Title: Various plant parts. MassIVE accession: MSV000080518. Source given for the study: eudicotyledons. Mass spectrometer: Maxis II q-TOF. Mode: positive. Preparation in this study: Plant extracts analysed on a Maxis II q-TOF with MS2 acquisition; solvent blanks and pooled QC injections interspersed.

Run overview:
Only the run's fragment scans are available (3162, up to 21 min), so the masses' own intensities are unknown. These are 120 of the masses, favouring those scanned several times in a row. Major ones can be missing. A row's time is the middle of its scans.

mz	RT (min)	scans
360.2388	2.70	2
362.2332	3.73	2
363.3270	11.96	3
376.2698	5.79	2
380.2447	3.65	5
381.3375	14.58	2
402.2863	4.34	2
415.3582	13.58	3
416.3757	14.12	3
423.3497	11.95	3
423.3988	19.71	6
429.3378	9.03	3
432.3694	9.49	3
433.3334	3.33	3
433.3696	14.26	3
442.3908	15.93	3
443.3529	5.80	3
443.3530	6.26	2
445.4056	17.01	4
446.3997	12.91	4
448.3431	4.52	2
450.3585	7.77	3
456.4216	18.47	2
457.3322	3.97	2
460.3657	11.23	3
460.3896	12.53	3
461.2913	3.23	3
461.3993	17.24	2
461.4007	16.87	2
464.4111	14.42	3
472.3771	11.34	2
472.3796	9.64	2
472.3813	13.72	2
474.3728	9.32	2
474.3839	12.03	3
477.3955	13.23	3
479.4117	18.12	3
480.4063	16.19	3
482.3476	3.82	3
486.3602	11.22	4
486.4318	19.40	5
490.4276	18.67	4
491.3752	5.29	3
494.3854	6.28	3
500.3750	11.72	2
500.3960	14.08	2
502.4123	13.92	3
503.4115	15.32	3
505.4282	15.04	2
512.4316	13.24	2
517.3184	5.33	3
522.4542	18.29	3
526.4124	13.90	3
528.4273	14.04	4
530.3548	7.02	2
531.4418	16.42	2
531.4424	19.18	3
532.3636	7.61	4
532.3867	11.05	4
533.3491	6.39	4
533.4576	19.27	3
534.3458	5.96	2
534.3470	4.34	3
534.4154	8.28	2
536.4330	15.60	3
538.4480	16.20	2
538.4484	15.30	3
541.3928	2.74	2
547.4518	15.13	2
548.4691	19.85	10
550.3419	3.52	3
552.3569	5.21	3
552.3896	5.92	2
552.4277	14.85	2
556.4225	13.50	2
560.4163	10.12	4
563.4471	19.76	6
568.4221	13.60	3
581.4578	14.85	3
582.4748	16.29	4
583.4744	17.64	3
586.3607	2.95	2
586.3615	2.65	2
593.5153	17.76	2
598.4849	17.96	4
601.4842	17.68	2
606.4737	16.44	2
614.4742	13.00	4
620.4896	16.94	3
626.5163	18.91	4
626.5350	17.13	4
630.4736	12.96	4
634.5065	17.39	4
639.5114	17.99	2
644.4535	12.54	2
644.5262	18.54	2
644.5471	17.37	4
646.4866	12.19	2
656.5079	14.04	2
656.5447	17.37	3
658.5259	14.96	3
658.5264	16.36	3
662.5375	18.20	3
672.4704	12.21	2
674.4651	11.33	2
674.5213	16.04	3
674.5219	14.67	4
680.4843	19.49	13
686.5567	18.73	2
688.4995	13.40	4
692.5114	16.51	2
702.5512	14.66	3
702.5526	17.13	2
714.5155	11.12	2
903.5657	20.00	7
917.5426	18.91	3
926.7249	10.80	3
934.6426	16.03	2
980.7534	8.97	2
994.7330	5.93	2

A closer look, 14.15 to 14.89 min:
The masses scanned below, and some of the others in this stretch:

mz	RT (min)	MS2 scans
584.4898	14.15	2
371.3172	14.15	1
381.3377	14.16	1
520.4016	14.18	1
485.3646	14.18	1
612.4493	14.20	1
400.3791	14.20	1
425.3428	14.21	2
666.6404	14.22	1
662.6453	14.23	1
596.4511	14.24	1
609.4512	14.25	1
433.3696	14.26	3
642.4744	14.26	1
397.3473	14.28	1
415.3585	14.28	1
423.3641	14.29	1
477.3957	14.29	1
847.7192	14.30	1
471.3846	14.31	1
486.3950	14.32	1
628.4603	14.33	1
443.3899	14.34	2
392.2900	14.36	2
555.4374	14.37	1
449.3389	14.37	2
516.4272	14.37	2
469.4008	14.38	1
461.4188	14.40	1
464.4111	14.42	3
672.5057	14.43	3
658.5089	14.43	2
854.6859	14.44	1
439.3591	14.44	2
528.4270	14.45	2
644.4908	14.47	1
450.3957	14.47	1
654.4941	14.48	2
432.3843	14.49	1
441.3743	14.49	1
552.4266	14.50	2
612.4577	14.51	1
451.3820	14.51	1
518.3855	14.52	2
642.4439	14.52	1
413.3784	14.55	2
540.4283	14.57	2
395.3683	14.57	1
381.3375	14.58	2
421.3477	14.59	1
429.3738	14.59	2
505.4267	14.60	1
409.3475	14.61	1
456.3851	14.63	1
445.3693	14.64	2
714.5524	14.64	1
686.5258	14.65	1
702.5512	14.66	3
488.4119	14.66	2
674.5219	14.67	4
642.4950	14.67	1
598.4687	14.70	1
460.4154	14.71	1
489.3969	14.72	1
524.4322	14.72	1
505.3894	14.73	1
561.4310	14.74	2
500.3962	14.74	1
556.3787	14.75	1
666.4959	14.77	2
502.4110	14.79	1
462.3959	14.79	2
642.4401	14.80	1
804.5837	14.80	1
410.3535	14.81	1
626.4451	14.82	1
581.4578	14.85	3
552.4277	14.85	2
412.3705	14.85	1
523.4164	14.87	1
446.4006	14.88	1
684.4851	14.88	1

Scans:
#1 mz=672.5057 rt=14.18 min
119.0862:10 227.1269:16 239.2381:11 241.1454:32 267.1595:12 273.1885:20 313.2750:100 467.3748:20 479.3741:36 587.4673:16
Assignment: Fragments with one fitting formula: 119.0862 C9H11+.

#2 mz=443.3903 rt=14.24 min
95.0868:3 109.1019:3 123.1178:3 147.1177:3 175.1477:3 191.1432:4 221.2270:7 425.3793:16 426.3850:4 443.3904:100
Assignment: Fragment formulas: 425.3793 C30H49O+, 221.2270 C16H29+, 191.1432 C13H19O+. Composition C30H51O2+; not identified further.

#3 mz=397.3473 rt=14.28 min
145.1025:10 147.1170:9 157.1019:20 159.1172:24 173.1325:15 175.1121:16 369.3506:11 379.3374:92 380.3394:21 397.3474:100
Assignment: Fragments: 379.3374 C28H43+, 369.3506 C27H45+, 175.1121 C12H15O+, 173.1325 C13H17+, 157.1019 C12H13+, 145.1025 C11H13+. Composition C28H45O+; not identified further. Likely class: Steroids and steroid derivatives.

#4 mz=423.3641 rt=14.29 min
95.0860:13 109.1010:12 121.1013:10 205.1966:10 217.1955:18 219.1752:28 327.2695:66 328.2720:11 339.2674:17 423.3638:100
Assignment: Assigned ions: 339.2674 C24H35O+, 327.2695 C23H35O+, 219.1752 C15H23O+, 217.1955 C16H25+, 109.1010 C8H13+, 95.0860 C7H11+. Ion formula probably C30H47O+.

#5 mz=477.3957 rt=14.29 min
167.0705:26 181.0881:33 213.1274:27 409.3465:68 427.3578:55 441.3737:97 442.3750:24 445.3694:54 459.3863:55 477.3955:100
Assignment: Fragment formulas: 459.3863 C30H51O3+, 445.3694 C29H49O3+, 441.3737 C30H49O2+, 427.3578 C29H47O2+, 409.3465 C29H45O+, 213.1274 C15H17O+. Composition C30H53O4+; not identified further. Likely class: Prenol lipids.

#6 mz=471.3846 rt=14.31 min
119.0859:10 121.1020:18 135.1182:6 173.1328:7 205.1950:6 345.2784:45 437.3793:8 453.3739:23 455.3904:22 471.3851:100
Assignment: Fragment formulas: 453.3739 C31H49O2+, 345.2784 C23H37O2+, 205.1950 C15H25+, 173.1328 C13H17+, 119.0859 C9H11+. Composition C31H51O3+; not identified further.

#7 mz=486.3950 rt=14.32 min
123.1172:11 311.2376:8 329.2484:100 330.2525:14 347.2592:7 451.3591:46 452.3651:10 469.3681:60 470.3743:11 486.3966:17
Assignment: Assigned ions: 469.3681 C31H49O3+, 451.3591 C31H47O2+, 329.2484 C22H33O2+, 311.2376 C22H31O+. Likely formula C31H48O3 ([M+NH4]+, ion C31H52NO3+).

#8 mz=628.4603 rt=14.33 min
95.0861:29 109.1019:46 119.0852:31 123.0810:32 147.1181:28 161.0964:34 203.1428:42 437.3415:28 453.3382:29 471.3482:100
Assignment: Formula candidates: C38H62NO6+, score 0.51. Under C38H62NO6+: assigned product ions: 471.3482 C30H47O4+, 203.1428 C14H19O+, 109.1019 C8H13+.

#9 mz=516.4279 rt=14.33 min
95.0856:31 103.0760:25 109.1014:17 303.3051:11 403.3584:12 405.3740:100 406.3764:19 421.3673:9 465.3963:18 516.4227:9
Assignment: Fragments: 405.3740 C27H49O2+, 109.1014 C8H13+, 103.0760 C5H11O2+, 95.0856 C7H11+. Likely formula C29H54O6 ([M+NH4]+, ion C29H58NO6+).

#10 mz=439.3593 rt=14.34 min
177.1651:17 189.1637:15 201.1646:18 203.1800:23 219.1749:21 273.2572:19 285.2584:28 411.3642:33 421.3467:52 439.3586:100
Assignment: Composition C30H47O2+; not identified further.

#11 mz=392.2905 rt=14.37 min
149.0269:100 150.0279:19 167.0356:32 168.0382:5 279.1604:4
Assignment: Ion formula probably C22H38N3O3+. The call may need more than this one scan.

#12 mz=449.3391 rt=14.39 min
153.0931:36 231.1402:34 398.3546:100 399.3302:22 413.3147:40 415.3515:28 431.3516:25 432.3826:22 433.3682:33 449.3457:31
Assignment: Mass differences fit H2S to 415.3515.

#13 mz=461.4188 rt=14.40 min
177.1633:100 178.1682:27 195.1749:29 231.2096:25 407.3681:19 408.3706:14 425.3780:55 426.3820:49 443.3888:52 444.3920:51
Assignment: Mass differences fit NH3 to 444.3920, H2O + NH3 to 426.3820. Formula candidates: C26H54N4NaO+, score 0.20.

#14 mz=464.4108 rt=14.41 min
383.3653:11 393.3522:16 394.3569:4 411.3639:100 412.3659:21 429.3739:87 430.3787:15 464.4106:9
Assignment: Fragments: 429.3739 C29H49O2+, 411.3639 C29H47O+. Likely formula C29H50O3 ([M+NH4]+, ion C29H54NO3+).

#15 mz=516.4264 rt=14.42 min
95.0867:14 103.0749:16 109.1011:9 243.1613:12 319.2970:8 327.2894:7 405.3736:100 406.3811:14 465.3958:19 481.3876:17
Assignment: Assigned product ions: 481.3876 C29H53O5+, 405.3736 C27H49O2+, 103.0749 C5H11O2+, 95.0867 C7H11+. Likely formula C29H54O6 ([M+NH4]+, ion C29H58NO6+).

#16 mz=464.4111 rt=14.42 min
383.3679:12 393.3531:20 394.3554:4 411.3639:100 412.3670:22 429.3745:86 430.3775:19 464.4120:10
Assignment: Assigned ions: 429.3745 C29H49O2+, 411.3639 C29H47O+, 393.3531 C29H45+. Composition C29H54NO3+; not identified further.

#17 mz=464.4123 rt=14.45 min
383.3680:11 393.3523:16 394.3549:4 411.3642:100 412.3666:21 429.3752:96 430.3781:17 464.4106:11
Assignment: Assigned product ions: 429.3752 C29H49O2+, 411.3642 C29H47O+, 393.3523 C29H45+. Composition C29H54NO3+; not identified further.

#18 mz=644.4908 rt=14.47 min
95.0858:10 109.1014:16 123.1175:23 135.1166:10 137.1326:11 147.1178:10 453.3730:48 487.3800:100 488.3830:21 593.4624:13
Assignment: Fragments: 487.3800 C31H51O4+, 453.3730 C31H49O2+, 137.1326 C10H17+, 109.1014 C8H13+. Ion formula probably C39H66NO6+.

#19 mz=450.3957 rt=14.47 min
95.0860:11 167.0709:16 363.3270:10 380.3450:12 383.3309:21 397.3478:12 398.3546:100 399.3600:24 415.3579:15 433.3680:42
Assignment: Fragment formulas: 433.3680 C28H49O3+, 415.3579 C28H47O2+, 397.3478 C28H45O+, 383.3309 C27H43O+, 167.0709 C9H11O3+, 95.0860 C7H11+. Composition C28H52NO3+; not identified further.

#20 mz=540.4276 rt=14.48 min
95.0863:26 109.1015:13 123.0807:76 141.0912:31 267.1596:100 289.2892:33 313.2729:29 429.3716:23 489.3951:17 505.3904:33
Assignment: Mass differences fit H2O + NH3 to 505.3904. Assigned ions: 505.3904 C31H53O5+, 267.1596 C15H23O4+, 123.0807 C8H11O+. Ion formula probably C31H58NO6+.

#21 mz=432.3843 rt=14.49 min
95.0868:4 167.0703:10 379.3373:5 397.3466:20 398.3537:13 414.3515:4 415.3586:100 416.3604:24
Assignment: Peaks explained: 415.3586 C28H47O2+, 397.3466 C28H45O+, 379.3373 C28H43+, 95.0868 C7H11+. Composition C28H50NO2+; not identified further.

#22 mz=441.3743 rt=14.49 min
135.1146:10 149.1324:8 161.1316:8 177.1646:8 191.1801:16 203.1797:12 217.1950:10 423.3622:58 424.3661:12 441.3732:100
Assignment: Assigned product ions: 423.3622 C30H47O+, 217.1950 C16H25+, 203.1797 C15H23+, 191.1801 C14H23+, 177.1646 C13H21+. Composition C30H49O2+; not identified further. Likely class: Prenol lipids.

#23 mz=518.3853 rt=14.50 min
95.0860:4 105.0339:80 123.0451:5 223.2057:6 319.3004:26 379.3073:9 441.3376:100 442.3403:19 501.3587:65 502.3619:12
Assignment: Peaks explained: 501.3587 C31H49O5+, 441.3376 C29H45O3+, 319.3004 C22H39O+, 105.0339 C7H5O+. Likely formula C31H48O5 ([M+NH4]+, ion C31H52NO5+).

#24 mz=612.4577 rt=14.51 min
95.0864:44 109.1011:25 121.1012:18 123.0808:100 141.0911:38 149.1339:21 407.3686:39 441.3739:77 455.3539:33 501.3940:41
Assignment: Fragments with one fitting formula: 109.1011 C8H13+, 95.0864 C7H11+.

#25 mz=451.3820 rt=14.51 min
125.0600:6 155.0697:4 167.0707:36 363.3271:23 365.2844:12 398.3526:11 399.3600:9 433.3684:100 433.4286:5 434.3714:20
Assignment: Ion formula probably C28H51O4+. A better scan would help confirm this.

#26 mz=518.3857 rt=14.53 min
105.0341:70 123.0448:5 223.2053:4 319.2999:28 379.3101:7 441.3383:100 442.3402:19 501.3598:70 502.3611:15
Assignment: Assigned ions: 501.3598 C31H49O5+, 441.3383 C29H45O3+, 105.0341 C7H5O+. Likely formula C31H48O5 ([M+NH4]+, ion C31H52NO5+).

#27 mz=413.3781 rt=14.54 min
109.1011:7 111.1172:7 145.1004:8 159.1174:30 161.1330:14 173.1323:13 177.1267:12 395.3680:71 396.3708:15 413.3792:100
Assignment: Peaks explained: 395.3680 C29H47+, 173.1323 C13H17+, 111.1172 C8H15+, 109.1011 C8H13+. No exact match. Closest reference: 7alpha-Hydroxycholesterol, CC(C)CCCC(C)C1CCC2C3C(O)C=C4CC(O)CCC4(C)C3CCC12C ([M+H-H2O]+ 385.3465), shifted by +28.0313 (+C2H4). Ion formula C29H49O+. Treat the relationship as a lead only.

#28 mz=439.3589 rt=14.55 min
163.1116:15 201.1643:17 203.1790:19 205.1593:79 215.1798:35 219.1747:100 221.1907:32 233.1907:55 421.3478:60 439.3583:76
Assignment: Fragments: 421.3478 C30H45O+, 233.1907 C16H25O+, 219.1747 C15H23O+, 205.1593 C14H21O+. Composition C30H47O2+; not identified further.

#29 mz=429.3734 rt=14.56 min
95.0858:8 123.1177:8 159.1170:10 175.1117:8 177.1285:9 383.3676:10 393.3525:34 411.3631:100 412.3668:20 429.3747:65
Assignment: Peaks explained: 411.3631 C29H47O+, 393.3525 C29H45+, 383.3676 C28H47+, 177.1285 C12H17O+. Likely formula C29H48O2 ([M+H]+, ion C29H49O2+).
Chance of each structure for C29H48O2 [M+H]+: CCC(CCC(C)C1CCC2C3C(=O)C=C4CC(O)CCC4(C)C3CCC12C)C(C)C 11% | CCC(CCC(C)C1CCC2C3C(C=O)=C4CC(O)CCC4(C)C3CCC12C)C(C)C 8% | Stigmastane-3,6-dione, CCC(CCC(C)C1CCC2C3CC(=O)C4CC(=O)CCC4(C)C3CCC12C)C(C)C 4% | something else 77%

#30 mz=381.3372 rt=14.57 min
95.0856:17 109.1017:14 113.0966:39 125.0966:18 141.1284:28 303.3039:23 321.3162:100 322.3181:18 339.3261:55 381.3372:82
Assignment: Assigned ions: 339.3261 C22H43O2+, 321.3162 C22H41O+, 303.3039 C22H39+, 141.1284 C9H17O+, 125.0966 C8H13O+, 113.0966 C7H13O+. Likely formula C24H44O3 ([M+H]+, ion C24H45O3+).

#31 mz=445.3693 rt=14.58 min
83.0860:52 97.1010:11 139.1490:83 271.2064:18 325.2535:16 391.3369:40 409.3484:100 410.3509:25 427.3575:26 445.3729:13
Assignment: Assigned product ions: 409.3484 C29H45O+, 391.3369 C29H43+, 139.1490 C10H19+, 83.0860 C6H11+. Composition C29H49O3+; not identified further. Likely class: Steroids and steroid derivatives.

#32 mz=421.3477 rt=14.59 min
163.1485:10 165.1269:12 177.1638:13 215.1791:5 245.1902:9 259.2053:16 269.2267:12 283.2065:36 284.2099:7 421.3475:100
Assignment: Peaks explained: 283.2065 C20H27O+, 259.2053 C18H27O+, 177.1638 C13H21+, 165.1269 C11H17O+. Composition C30H45O+; not identified further.

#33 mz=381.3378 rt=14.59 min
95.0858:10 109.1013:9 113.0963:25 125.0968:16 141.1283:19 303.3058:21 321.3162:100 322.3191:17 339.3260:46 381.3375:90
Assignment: Fragments: 321.3162 C22H41O+, 113.0963 C7H13O+. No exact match. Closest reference: FA 22:1 ([M+H]+ 339.3258), shifted by +42.0106 (+C2H2O). Formula C24H44O3, [M+H]+. The scaffold is a hypothesis.

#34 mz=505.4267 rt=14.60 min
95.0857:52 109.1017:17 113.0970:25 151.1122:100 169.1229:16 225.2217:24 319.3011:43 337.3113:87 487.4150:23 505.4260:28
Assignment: Fragment formulas: 337.3113 C22H41O2+, 151.1122 C10H15O+, 95.0857 C7H11+. Ion formula probably C32H57O4+.

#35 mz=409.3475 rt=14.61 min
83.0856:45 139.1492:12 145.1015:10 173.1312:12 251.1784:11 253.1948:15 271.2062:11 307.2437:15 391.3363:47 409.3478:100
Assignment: Assigned ions: 391.3363 C29H43+, 307.2437 C23H31+, 253.1948 C19H25+, 83.0856 C6H11+. Composition C29H45O+; not identified further. Likely class: Steroids and steroid derivatives.

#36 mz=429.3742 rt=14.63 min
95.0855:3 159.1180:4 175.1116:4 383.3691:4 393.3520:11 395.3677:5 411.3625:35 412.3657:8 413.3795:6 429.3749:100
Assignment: Assigned ions: 411.3625 C29H47O+, 393.3520 C29H45+. Composition C29H49O2+; not identified further.

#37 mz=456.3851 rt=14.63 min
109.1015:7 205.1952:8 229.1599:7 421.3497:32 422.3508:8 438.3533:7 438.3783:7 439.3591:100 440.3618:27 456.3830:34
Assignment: Likely formula C30H46O2 ([M+NH4]+, ion C30H50NO2+).

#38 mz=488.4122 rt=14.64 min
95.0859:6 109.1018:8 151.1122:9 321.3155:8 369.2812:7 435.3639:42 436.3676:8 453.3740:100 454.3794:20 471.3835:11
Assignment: Fragments: 453.3740 C31H49O2+, 435.3639 C31H47O+. Likely formula C31H50O3 ([M+NH4]+, ion C31H54NO3+).

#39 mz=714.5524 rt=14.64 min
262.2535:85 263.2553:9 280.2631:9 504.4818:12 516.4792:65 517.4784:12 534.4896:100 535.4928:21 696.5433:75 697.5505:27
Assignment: Mass differences fit H2O to 696.5433, C6H12O6 to 534.4896. Assigned ions: 534.4896 C34H64NO3+, 262.2535 C18H32N+. Likely formula C40H75NO9 ([M+H]+, ion C40H76NO9+). Likely class: Sphingolipids.

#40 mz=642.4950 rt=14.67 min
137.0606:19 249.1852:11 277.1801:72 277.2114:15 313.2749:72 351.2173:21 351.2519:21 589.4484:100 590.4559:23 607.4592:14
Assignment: Mass differences fit H2O + NH3 to 607.4592. Likely formula C36H64O8 ([M+NH4]+, ion C36H68NO8+).

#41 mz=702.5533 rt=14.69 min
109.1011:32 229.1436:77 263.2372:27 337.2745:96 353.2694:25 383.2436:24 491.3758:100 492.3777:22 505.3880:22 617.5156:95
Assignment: Peaks explained: 337.2745 C21H37O3+, 229.1436 C12H21O4+. Ion formula probably C39H76NO9+.

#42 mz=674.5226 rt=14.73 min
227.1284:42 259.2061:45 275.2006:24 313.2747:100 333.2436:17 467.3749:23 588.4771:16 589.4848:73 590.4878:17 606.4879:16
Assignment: Unknown.

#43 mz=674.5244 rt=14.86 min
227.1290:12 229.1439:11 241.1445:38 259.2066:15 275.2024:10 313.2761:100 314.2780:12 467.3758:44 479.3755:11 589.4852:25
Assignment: No annotation.

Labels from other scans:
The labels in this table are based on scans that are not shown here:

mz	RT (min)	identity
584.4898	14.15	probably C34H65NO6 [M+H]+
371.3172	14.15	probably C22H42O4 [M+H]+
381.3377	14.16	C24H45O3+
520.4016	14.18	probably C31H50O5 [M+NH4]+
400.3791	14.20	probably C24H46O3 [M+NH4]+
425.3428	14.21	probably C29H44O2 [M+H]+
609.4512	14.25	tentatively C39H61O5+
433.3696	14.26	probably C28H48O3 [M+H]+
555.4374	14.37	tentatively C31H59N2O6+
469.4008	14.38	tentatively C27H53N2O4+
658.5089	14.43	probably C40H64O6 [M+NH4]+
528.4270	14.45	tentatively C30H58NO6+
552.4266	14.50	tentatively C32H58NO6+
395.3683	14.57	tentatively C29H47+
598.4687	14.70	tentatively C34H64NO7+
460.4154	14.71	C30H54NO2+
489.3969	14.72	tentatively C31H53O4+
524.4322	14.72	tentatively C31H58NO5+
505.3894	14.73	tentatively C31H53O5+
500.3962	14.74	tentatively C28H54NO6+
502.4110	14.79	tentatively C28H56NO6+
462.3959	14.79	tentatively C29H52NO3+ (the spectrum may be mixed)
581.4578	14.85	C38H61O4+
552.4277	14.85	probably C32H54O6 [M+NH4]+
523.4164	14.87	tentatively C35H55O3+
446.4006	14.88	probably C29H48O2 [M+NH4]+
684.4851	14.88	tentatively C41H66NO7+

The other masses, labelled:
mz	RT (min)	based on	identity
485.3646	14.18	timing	probably [M+H-H2O]+ of the molecule that gives 520.4016 (C31H50O5)
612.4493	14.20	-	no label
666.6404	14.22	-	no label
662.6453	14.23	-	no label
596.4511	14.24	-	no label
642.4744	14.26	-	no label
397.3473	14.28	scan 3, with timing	probably [M+H-2H2O]+ of the molecule that gives 433.3696 (C28H48O3)
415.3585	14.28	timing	probably [M+H-H2O]+ of the molecule that gives 433.3696 (C28H48O3)
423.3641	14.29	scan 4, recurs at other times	tentatively C30H47O+ (perhaps background, or a peak's tail)
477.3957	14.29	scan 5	C30H53O4+
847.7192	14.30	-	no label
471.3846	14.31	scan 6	C31H51O3+
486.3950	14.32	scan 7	probably C31H48O3 [M+NH4]+
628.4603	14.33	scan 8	no label
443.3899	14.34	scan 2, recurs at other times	C30H51O2+ (perhaps background, or a peak's tail)
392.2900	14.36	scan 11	tentatively C22H38N3O3+
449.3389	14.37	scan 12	no label
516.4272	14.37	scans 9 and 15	probably C29H54O6 [M+NH4]+
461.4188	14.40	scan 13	no label
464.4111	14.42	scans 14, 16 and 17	probably C29H50O3 [M+NH4]+
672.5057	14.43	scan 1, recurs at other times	no label (perhaps background, or a peak's tail)
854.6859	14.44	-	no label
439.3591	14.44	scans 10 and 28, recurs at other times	C30H47O2+ (perhaps background, or a peak's tail)
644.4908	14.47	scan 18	tentatively C39H66NO6+
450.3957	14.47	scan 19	C28H52NO3+
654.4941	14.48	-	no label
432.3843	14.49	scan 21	C28H50NO2+
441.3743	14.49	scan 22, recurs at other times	C30H49O2+ (perhaps background, or a peak's tail)
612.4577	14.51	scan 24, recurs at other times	no label (perhaps background, or a peak's tail)
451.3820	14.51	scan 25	tentatively C28H51O4+
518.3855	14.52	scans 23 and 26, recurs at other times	probably C31H48O5 [M+NH4]+ (perhaps background, or a peak's tail)
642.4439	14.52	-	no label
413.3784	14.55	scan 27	C29H49O+
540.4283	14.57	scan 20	tentatively C31H58NO6+
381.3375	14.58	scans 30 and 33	probably C24H44O3 [M+H]+
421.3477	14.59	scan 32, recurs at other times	C30H45O+ (perhaps background, or a peak's tail)
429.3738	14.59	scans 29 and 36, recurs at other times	probably C29H48O2 [M+H]+ (perhaps background, or a peak's tail)
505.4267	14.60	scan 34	tentatively C32H57O4+
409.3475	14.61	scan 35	C29H45O+
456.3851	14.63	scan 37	probably C30H46O2 [M+NH4]+
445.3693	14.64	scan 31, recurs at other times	C29H49O3+ (perhaps background, or a peak's tail)
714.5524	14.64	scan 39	probably C40H75NO9 [M+H]+
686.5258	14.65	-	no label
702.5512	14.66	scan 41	tentatively C39H76NO9+
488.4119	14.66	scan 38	probably C31H50O3 [M+NH4]+
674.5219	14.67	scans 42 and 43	no label
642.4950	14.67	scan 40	probably C36H64O8 [M+NH4]+
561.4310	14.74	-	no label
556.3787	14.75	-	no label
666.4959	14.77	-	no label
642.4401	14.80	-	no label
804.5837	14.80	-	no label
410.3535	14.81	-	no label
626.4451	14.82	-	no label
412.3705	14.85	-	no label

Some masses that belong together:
- At 14.18 min, 2 masses probably come from one molecule, C31H50O5: 520.4016 [M+NH4]+ and 485.3646 [M+H-H2O]+.
- At 14.26 min, 3 masses probably come from one molecule, C28H48O3: 433.3696 [M+H]+, 415.3585 [M+H-H2O]+ and 397.3473 [M+H-2H2O]+.